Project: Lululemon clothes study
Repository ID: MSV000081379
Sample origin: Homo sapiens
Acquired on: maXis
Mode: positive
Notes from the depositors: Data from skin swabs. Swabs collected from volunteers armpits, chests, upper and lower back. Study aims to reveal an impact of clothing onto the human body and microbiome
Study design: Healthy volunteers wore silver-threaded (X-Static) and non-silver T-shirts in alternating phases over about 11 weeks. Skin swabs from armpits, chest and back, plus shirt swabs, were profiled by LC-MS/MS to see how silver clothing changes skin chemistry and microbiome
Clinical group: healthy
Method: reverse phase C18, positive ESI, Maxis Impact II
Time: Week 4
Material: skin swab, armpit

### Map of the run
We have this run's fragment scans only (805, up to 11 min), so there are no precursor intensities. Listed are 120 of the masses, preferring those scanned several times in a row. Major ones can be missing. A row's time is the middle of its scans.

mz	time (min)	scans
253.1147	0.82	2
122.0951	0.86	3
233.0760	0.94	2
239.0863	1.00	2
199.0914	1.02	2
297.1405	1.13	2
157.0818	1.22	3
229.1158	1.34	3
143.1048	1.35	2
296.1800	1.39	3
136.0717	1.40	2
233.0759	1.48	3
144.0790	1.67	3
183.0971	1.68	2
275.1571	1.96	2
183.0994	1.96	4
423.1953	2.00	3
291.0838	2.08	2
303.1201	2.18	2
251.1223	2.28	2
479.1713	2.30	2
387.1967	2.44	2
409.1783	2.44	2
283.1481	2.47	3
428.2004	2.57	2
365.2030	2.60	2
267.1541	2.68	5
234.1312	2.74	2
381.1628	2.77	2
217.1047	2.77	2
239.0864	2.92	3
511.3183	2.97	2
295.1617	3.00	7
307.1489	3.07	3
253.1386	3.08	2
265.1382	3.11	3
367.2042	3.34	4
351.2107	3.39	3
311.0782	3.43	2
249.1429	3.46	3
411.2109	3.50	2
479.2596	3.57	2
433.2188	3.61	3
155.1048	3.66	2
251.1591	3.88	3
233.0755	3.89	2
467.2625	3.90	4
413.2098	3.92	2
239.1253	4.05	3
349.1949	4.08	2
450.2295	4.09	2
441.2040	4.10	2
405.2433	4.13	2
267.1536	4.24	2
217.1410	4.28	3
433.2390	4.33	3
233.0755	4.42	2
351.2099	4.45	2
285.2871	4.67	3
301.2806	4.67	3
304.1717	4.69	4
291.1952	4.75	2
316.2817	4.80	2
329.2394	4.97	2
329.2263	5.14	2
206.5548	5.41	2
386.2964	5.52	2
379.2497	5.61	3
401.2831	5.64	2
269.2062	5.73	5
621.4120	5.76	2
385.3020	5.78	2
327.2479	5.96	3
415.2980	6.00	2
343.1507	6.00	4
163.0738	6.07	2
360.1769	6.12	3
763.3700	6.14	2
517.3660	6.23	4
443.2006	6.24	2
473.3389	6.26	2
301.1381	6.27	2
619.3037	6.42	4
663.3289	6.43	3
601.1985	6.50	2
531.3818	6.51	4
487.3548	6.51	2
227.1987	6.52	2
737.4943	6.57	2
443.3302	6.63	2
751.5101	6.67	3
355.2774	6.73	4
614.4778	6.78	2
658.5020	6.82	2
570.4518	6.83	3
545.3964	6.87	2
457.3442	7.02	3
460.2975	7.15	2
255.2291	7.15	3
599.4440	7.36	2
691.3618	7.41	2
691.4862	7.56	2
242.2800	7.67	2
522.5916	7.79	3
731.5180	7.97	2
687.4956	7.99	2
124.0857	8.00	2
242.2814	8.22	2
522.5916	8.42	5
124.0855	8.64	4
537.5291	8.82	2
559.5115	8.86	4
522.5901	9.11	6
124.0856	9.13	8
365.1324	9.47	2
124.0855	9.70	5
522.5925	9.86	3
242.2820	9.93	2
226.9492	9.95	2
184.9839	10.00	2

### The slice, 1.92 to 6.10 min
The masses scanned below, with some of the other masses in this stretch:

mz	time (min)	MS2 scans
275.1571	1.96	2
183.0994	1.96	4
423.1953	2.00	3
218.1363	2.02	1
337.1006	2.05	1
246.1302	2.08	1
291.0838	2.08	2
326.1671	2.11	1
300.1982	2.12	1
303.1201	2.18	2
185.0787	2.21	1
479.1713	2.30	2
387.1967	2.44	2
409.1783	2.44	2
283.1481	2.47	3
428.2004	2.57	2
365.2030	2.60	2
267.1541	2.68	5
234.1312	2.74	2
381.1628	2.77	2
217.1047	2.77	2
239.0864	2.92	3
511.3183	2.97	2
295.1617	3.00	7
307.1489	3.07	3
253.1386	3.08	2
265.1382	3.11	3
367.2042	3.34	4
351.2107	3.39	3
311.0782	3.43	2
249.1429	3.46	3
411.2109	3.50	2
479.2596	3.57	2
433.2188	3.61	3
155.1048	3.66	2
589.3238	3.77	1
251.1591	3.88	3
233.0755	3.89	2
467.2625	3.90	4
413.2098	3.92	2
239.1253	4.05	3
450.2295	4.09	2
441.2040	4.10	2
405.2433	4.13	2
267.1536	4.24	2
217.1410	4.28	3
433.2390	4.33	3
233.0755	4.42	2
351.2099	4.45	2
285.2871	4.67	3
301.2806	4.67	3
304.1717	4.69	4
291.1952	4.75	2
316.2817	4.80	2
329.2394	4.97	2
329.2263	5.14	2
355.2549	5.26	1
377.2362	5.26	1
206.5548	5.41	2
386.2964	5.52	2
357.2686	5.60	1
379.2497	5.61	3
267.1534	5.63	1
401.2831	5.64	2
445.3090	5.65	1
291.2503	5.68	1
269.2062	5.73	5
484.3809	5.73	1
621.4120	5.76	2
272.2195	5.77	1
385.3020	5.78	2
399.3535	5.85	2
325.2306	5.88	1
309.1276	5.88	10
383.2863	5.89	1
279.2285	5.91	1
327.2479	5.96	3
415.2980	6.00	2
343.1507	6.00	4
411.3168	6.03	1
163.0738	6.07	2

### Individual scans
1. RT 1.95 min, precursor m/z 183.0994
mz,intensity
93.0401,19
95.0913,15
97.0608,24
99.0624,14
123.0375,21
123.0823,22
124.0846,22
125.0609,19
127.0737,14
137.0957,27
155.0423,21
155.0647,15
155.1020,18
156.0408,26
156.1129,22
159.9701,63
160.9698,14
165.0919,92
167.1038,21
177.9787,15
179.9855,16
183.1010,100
Composition C10H15O3+; not identified further. This scan alone may not settle the call. Some main peaks are unassigned, so the spectrum may be mixed.

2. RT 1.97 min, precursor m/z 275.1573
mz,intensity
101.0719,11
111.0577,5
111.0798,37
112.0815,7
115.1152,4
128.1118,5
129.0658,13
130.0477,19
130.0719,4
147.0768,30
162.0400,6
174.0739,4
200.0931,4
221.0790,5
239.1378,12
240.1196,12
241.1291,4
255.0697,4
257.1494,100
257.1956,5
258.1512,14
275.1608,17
[M+H]+ of C12H22N2O5; best candidate, uncertain: N(2)-(3-hydroxy-3-methylhexanoyl)-glutamine, CCCC(C)(O)CC(=O)NC(CCC(N)=O)C(=O)O. (p = 0.57). Class: Carboxylic acids and derivatives.
Chance of each structure for C12H22N2O5 [M+H]+: N(2)-(3-hydroxy-3-methylhexanoyl)-glutamine, CCCC(C)(O)CC(=O)NC(CCC(N)=O)C(=O)O 0.57 | none of these 0.43
Peaks: 101.0719 C4H9N2O+ | 111.0798 C7H11O+ | 129.0658 C5H9N2O2+ | 147.0768 C5H11N2O3+ | 162.0400 C5H8NO5+ | 200.0931 C9H14NO4+ (loss of C3H9NO) | 239.1378 C12H19N2O3+ (loss of 2 H2O) | 257.1494 C12H21N2O4+ (loss of H2O) | 275.1608 C12H23N2O5+ (precursor)

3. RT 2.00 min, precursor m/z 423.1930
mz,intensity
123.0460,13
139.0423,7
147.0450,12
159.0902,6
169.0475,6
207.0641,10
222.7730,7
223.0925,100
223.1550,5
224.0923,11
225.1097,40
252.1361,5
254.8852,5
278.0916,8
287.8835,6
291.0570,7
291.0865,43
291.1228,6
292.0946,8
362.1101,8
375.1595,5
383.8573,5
Ion formula probably C20H32NaO8+. This ion alone may not settle the call. (p = 0.51).
Peaks: 123.0460 C7H7O2+ | 147.0450 C9H7O2+ | 169.0475 C6H10NaO4+ | 223.0925 C10H16NaO4+ | 223.1550 C10H23O5+ | 291.0865 C13H16NaO6+ | 291.1228 C14H20NaO5+

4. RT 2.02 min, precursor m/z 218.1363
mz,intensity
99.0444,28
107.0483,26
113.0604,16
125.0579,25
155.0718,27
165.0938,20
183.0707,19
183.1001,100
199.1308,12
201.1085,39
Ion formula probably C10H20NO4+. (p = 0.71).
Peaks: 99.0444 C5H7O2+ | 107.0483 C7H7O+ | 113.0604 C6H9O2+ | 125.0579 C7H9O2+ | 155.0718 C8H11O3+ | 183.1001 C10H15O3+ (loss of H2O + NH3)

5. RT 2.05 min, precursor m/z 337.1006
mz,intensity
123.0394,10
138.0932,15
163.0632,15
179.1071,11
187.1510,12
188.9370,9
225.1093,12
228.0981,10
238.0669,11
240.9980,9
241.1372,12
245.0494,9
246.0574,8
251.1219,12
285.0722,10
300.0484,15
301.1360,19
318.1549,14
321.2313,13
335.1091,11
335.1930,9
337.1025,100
Ion formula probably C18H18NaO5+. This ion alone may not settle the call.

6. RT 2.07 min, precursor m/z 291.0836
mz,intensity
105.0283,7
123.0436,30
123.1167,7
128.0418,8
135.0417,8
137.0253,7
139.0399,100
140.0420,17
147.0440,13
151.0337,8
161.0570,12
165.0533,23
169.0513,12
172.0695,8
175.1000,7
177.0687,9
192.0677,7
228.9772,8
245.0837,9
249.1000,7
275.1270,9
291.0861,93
Ion formula probably C15H15O6+. (p = 0.84). Class: Flavonoids.
Chance of each structure for C15H14O6 [M+H]+: epicatechin, Oc1cc(O)c2c(c1)OC(c1ccc(O)c(O)c1)C(O)C2 0.26 | 3`,4,4`,5,7-Pentahydroxyflavan, Oc1cc(O)c2c(c1)OC(c1ccc(O)c(O)c1)CC2O 0.04 | none of these 0.70
Peaks: 123.0436 C7H7O2+ | 137.0253 C7H5O3+ | 139.0399 C7H7O3+ | 147.0440 C9H7O2+ | 165.0533 C9H9O3+ | 169.0513 C8H9O4+ | 177.0687 C14H9+ | 245.0837 C14H13O4+ (loss of CH2O2) | 291.0861 C15H15O6+ (precursor)

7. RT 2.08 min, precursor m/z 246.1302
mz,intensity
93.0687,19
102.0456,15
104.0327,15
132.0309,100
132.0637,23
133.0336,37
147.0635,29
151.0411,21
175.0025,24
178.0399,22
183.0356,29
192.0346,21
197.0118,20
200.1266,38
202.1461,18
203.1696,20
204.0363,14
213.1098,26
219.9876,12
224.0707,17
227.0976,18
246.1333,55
Ion formula probably C11H20NO5+. This scan alone may not settle the call.

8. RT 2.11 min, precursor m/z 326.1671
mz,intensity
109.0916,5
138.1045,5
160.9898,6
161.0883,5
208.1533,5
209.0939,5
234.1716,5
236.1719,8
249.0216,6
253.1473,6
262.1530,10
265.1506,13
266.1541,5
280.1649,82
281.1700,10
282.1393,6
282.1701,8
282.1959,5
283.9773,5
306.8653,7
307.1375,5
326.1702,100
Ion formula probably C15H24N3O5+. This scan alone may not settle the call. (p = 0.68).
Chance of each structure for C15H23N3O5 [M+H]+: O=C(O)CCCCCCCC(=O)NC(Cc1cnc[nH]1)C(=O)O (in silico) 0.13 | none of these 0.87
Peaks: 209.0939 C10H13N2O3+ | 280.1649 C14H22N3O3+ (loss of CH2O2) | 326.1702 C15H24N3O5+ (precursor)

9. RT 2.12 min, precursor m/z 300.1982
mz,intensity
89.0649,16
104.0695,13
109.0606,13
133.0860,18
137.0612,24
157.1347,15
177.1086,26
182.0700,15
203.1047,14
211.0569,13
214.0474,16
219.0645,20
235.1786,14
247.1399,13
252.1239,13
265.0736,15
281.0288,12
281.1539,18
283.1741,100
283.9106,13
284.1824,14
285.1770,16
Ion formula probably C12H30NO7+. This scan alone may not settle the call. Some main peaks are unassigned, so the spectrum may be mixed.

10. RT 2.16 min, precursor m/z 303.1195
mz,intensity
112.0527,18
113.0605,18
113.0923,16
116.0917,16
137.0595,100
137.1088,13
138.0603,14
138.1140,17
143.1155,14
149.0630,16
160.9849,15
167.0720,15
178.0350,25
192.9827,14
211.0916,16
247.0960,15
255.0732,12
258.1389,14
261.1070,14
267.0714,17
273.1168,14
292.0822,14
Composition C17H19O5+; not identified further. This scan alone may not settle the call. Some main peaks are unassigned, so the spectrum may be mixed.

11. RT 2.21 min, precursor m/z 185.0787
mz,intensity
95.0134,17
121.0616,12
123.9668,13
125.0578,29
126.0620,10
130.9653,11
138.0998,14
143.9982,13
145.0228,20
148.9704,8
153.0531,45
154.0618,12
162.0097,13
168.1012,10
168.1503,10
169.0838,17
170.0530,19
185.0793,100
Composition C9H13O4+; not identified further. This scan alone may not settle the call.

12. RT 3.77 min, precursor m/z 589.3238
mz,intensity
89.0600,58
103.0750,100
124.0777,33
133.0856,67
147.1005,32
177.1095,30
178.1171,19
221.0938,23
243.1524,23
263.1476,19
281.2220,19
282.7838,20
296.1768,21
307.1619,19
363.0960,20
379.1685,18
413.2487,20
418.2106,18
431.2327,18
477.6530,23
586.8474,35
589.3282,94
By mass alone: 124.0777 C7H10NO+, 89.0600 C4H9O2+. Formula: undetermined. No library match.

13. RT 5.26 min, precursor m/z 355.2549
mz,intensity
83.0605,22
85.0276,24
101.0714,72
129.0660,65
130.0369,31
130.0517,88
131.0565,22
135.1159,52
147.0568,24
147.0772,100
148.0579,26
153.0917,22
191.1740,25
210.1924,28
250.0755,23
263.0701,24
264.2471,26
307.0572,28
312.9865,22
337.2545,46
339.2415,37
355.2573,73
Tentatively the lipid FA 14:1 amide of glutamine (C19H34N2O4, [M+H]+). This scan alone may not settle the call. (p = 0.64).
Peaks: 83.0605 C4H7N2+ | 85.0276 C4H5O2+ | 101.0714 C4H9N2O+ | 129.0660 C5H9N2O2+ | 130.0517 C5H8NO3+ | 135.1159 C10H15+ | 147.0568 C8H7N2O+ | 147.0772 C5H11N2O3+ | 153.0917 C9H13O2+ | 191.1740 C9H23N2O2+ | 355.2573 C19H35N2O4+ (precursor)

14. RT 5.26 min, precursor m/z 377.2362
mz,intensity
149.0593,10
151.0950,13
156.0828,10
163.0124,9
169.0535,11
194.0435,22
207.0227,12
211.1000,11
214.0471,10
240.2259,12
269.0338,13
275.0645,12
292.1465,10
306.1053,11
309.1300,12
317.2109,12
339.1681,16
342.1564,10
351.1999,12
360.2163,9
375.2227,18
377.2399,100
Elutes with scan 13, and together they fit one molecule, C19H34N2O4, as [M+H]+ there and [M+Na]+ here. So this ion is probably C19H34N2NaO4+.

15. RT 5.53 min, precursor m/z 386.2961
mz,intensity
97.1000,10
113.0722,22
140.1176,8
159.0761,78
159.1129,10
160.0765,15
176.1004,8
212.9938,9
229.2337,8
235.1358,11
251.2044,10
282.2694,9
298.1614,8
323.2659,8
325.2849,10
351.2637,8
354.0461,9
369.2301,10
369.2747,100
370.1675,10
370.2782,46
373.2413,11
Likely formula C20H39N3O4 ([M+H]+, ion C20H40N3O4+). This scan alone may not settle the call. (p = 0.88).
Peaks: 97.1000 C7H13+ | 113.0722 C5H9N2O+ | 140.1176 C7H14N3+ | 159.0761 C6H11N2O3+ | 159.1129 C7H15N2O2+ | 323.2659 C19H35N2O2+ (loss of CH5NO2) | 325.2849 C19H37N2O2+ (loss of CH3NO2) | 351.2637 C20H35N2O3+ (loss of H2O + NH3) | 369.2747 C20H37N2O4+ (loss of NH3)

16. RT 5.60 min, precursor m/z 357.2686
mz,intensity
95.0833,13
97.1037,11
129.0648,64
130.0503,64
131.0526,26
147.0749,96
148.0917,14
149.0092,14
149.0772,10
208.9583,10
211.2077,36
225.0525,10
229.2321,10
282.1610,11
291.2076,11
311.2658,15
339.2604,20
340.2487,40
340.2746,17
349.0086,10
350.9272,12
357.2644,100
Losses from the precursor: H2O to 339.2604, CH2O2 to 311.2658. By mass alone: 147.0749 C5H11N2O3+. Formula: undetermined. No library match.

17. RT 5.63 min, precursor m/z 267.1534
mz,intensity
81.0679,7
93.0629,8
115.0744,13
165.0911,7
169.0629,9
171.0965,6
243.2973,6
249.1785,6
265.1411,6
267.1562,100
[M+Na]+ of C13H24O4; best candidate, uncertain: Diethyl azelate, CCOC(=O)CCCCCCCC(=O)OCC. This ion alone may not settle the call. (p = 0.58).
Peaks: 115.0744 C6H11O2+ | 165.0911 C10H13O2+ | 267.1562 C13H24NaO4+ (precursor)

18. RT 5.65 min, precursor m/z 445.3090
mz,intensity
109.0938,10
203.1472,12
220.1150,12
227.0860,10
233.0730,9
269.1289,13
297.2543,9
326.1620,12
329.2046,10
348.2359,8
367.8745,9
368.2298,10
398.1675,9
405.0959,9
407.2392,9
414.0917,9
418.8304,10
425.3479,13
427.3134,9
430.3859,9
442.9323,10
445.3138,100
Ion formula probably C22H46NaO7+. This ion alone may not settle the call.

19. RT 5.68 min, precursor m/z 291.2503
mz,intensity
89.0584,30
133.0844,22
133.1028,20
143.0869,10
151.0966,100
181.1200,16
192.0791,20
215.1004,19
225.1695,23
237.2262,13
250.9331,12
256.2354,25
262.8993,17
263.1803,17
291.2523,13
Ion formula probably C16H35O4+. This scan alone may not settle the call.

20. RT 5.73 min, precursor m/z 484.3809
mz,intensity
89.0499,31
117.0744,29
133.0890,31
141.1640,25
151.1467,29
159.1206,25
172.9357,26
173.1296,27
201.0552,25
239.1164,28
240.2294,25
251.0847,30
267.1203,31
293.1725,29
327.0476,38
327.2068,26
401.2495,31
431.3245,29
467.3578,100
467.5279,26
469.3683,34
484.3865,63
Losses from the precursor: NH3 to 467.3578. By mass alone: 141.1640 C10H21+. Formula: undetermined. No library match.

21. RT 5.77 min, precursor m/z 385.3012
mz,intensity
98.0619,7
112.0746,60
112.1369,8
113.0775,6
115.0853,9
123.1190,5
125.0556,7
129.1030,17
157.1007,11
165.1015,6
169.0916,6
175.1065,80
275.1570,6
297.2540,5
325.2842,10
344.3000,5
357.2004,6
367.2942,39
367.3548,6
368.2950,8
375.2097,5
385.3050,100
Ion formula probably C21H41N2O4+. This scan alone may not settle the call. (p = 0.60).
Chance of each structure for C21H40N2O4 [M+H]+: CCCCCCCCCCCCCC(=O)NC(CCCNC(C)=O)C(=O)O (in silico) 0.05 | CCCCCCCCCCCCCC(=O)NCCCC(NC(C)=O)C(=O)O (in silico) 0.05 | none of these 0.90
Peaks: 98.0619 C5H8NO+ | 112.0746 C6H10NO+ | 115.0853 C5H11N2O+ | 125.0556 C2H9N2O4+ | 129.1030 C6H13N2O+ | 157.1007 C12H13+ | 165.1015 C9H13N2O+ | 175.1065 C7H15N2O3+ | 297.2540 C17H33N2O2+ (loss of C4H8O2) | 325.2842 C19H37N2O2+ (loss of C2H4O2) | 367.2942 C21H39N2O3+ (loss of H2O) | 385.3050 C21H41N2O4+ (precursor)

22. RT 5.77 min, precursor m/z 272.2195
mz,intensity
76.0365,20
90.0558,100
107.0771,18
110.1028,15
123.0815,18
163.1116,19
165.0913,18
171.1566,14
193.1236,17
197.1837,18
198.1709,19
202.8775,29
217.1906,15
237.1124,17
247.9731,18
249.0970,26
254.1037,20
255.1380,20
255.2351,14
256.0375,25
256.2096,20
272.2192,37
Ion formula probably C15H30NO3+. This scan alone may not settle the call. Some main peaks are unassigned, so the spectrum may be mixed.

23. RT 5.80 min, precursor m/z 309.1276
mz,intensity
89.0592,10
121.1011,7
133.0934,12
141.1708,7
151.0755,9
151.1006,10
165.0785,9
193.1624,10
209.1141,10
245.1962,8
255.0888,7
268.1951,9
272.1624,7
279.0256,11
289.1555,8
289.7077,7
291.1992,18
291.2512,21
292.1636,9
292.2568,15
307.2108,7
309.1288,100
Ion formula probably C14H22NaO6+. This ion alone may not settle the call.

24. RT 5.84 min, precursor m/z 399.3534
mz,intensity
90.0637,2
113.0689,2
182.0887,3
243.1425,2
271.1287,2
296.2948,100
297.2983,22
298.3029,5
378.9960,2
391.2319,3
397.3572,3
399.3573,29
Likely pendecamaine, CCCCCCCCCCCCCCCC(=O)NCCC[N+](C)(C)CC(=O)[O-] or a close isomer (C23H46N2O3, [M+H]+). This scan alone may not settle the call. (p = 0.75).
Peaks: 296.2948 C19H38NO+ | 399.3573 C23H47N2O3+ (precursor)

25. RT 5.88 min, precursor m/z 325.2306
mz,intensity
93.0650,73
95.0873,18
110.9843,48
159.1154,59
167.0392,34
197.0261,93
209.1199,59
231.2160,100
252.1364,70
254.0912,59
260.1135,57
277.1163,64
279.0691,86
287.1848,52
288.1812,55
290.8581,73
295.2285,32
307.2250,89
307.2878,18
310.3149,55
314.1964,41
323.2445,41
Ion formula probably C17H34NaO4+. This ion alone may not settle the call. Some main peaks are unassigned, so the spectrum may be mixed.

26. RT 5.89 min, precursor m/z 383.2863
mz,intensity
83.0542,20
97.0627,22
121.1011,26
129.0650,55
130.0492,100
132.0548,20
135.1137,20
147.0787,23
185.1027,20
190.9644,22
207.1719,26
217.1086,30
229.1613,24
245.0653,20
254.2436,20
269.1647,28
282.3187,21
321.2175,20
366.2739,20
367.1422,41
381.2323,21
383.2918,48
Composition C21H39N2O4+; not identified further. This scan alone may not settle the call.

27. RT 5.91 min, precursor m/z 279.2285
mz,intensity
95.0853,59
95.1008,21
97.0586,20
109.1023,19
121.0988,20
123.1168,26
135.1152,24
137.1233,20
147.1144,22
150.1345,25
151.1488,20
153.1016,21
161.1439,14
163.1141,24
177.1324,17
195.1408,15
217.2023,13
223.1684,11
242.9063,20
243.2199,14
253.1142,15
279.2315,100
Composition C18H31O2+; not identified further. This scan alone may not settle the call.

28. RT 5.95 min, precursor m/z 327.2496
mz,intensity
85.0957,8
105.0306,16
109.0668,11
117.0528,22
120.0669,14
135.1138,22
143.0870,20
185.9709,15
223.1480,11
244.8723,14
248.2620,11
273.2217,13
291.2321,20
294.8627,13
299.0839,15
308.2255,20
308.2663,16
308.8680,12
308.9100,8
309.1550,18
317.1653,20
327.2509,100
Ion formula probably C19H35O4+. This scan alone may not settle the call.

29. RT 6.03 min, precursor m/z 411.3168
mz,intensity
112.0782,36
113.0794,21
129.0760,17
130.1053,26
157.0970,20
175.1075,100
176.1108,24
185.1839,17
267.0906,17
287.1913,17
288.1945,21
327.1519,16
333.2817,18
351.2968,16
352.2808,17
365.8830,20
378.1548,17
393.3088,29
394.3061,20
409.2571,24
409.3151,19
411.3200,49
Losses from the precursor: H2O to 393.3088, C2H4O2 to 351.2968. Formula: undetermined. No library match.

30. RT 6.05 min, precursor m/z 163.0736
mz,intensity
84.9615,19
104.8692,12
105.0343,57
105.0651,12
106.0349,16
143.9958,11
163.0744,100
Composition C10H11O2+; not identified further. This scan alone may not settle the call.

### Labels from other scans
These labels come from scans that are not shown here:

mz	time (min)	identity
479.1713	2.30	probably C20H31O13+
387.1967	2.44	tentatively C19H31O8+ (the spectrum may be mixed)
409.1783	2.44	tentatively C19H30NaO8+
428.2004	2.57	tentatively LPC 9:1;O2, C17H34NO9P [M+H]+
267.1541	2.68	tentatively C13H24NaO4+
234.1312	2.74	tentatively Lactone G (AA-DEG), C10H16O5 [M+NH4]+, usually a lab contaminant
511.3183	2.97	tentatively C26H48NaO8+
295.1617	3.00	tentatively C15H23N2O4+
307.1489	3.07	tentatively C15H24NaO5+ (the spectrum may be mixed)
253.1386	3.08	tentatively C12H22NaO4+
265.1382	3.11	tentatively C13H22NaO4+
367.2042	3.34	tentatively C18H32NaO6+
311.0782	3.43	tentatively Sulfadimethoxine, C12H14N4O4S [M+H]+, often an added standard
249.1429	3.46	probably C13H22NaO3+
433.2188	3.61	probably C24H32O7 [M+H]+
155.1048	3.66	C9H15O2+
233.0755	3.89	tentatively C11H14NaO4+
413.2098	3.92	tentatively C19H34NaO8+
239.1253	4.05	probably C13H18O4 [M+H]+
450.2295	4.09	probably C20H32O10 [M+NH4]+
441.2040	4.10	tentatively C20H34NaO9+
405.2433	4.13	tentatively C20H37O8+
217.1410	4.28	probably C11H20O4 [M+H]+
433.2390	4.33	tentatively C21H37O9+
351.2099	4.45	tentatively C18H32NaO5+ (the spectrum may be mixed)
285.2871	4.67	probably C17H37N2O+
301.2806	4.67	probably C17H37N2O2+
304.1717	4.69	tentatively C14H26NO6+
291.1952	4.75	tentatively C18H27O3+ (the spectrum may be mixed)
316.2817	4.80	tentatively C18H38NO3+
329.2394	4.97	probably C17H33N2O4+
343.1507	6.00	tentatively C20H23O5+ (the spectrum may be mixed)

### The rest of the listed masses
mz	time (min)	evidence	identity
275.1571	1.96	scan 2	tentatively N(2)-(3-hydroxy-3-methylhexanoyl)-glutamine, C12H22N2O5 [M+H]+
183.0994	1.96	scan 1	probably C10H15O3+ (the spectrum may be mixed)
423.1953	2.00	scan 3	tentatively C20H32NaO8+
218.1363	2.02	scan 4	tentatively C10H20NO4+
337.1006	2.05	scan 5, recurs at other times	tentatively C18H18NaO5+ (perhaps background, or a peak's tail)
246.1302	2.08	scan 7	tentatively C11H20NO5+
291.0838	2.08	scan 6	tentatively C15H15O6+
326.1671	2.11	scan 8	tentatively C15H24N3O5+
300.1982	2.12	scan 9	tentatively C12H30NO7+ (the spectrum may be mixed)
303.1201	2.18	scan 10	probably C17H19O5+ (the spectrum may be mixed)
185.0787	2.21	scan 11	probably C9H13O4+
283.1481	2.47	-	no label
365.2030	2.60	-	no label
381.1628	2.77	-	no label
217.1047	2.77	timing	probably [M+H]+ of the molecule that gives 234.1312 (tentatively Lactone G (AA-DEG)), usually a lab contaminant
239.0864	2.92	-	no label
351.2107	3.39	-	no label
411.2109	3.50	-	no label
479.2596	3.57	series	probably a PEG-type polymer or detergent, one of a series with steps of C2H4O
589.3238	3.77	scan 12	no label
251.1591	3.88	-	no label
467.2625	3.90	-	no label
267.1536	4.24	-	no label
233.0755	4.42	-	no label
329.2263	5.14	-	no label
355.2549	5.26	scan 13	tentatively FA 14:1 amide of glutamine, C19H34N2O4 [M+H]+
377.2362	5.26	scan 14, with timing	probably [M+Na]+ of the molecule that gives 355.2549 (tentatively FA 14:1 amide of glutamine)
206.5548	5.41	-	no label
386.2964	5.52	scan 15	probably C20H39N3O4 [M+H]+
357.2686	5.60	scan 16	no label
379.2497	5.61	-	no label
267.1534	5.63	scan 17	tentatively Diethyl azelate, C13H24O4 [M+Na]+, usually a lab contaminant
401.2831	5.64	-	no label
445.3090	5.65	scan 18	tentatively C22H46NaO7+
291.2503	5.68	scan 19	tentatively C16H35O4+
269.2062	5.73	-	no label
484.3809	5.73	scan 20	no label
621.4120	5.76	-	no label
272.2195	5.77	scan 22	tentatively C15H30NO3+ (the spectrum may be mixed)
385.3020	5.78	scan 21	tentatively C21H41N2O4+
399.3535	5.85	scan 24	likely pendecamaine or an isomer, C23H46N2O3 [M+H]+, usually a lab contaminant
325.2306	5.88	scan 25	tentatively C17H34NaO4+ (the spectrum may be mixed)
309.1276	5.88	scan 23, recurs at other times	tentatively C14H22NaO6+ (perhaps background, or a peak's tail)
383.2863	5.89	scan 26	probably C21H39N2O4+
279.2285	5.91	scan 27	probably C18H31O2+
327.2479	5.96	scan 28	tentatively C19H35O4+
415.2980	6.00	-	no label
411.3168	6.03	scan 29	no label
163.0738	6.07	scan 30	probably C10H11O2+

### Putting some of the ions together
- At 2.74 min, 2 masses probably come from one molecule, tentatively Lactone G (AA-DEG) (C10H16O5), usually a lab contaminant: 234.1312 [M+NH4]+ and 217.1047 [M+H]+.
- At 5.26 min, 2 masses probably come from one molecule, tentatively FA 14:1 amide of glutamine (C19H34N2O4): 355.2549 [M+H]+ and 377.2362 [M+Na]+.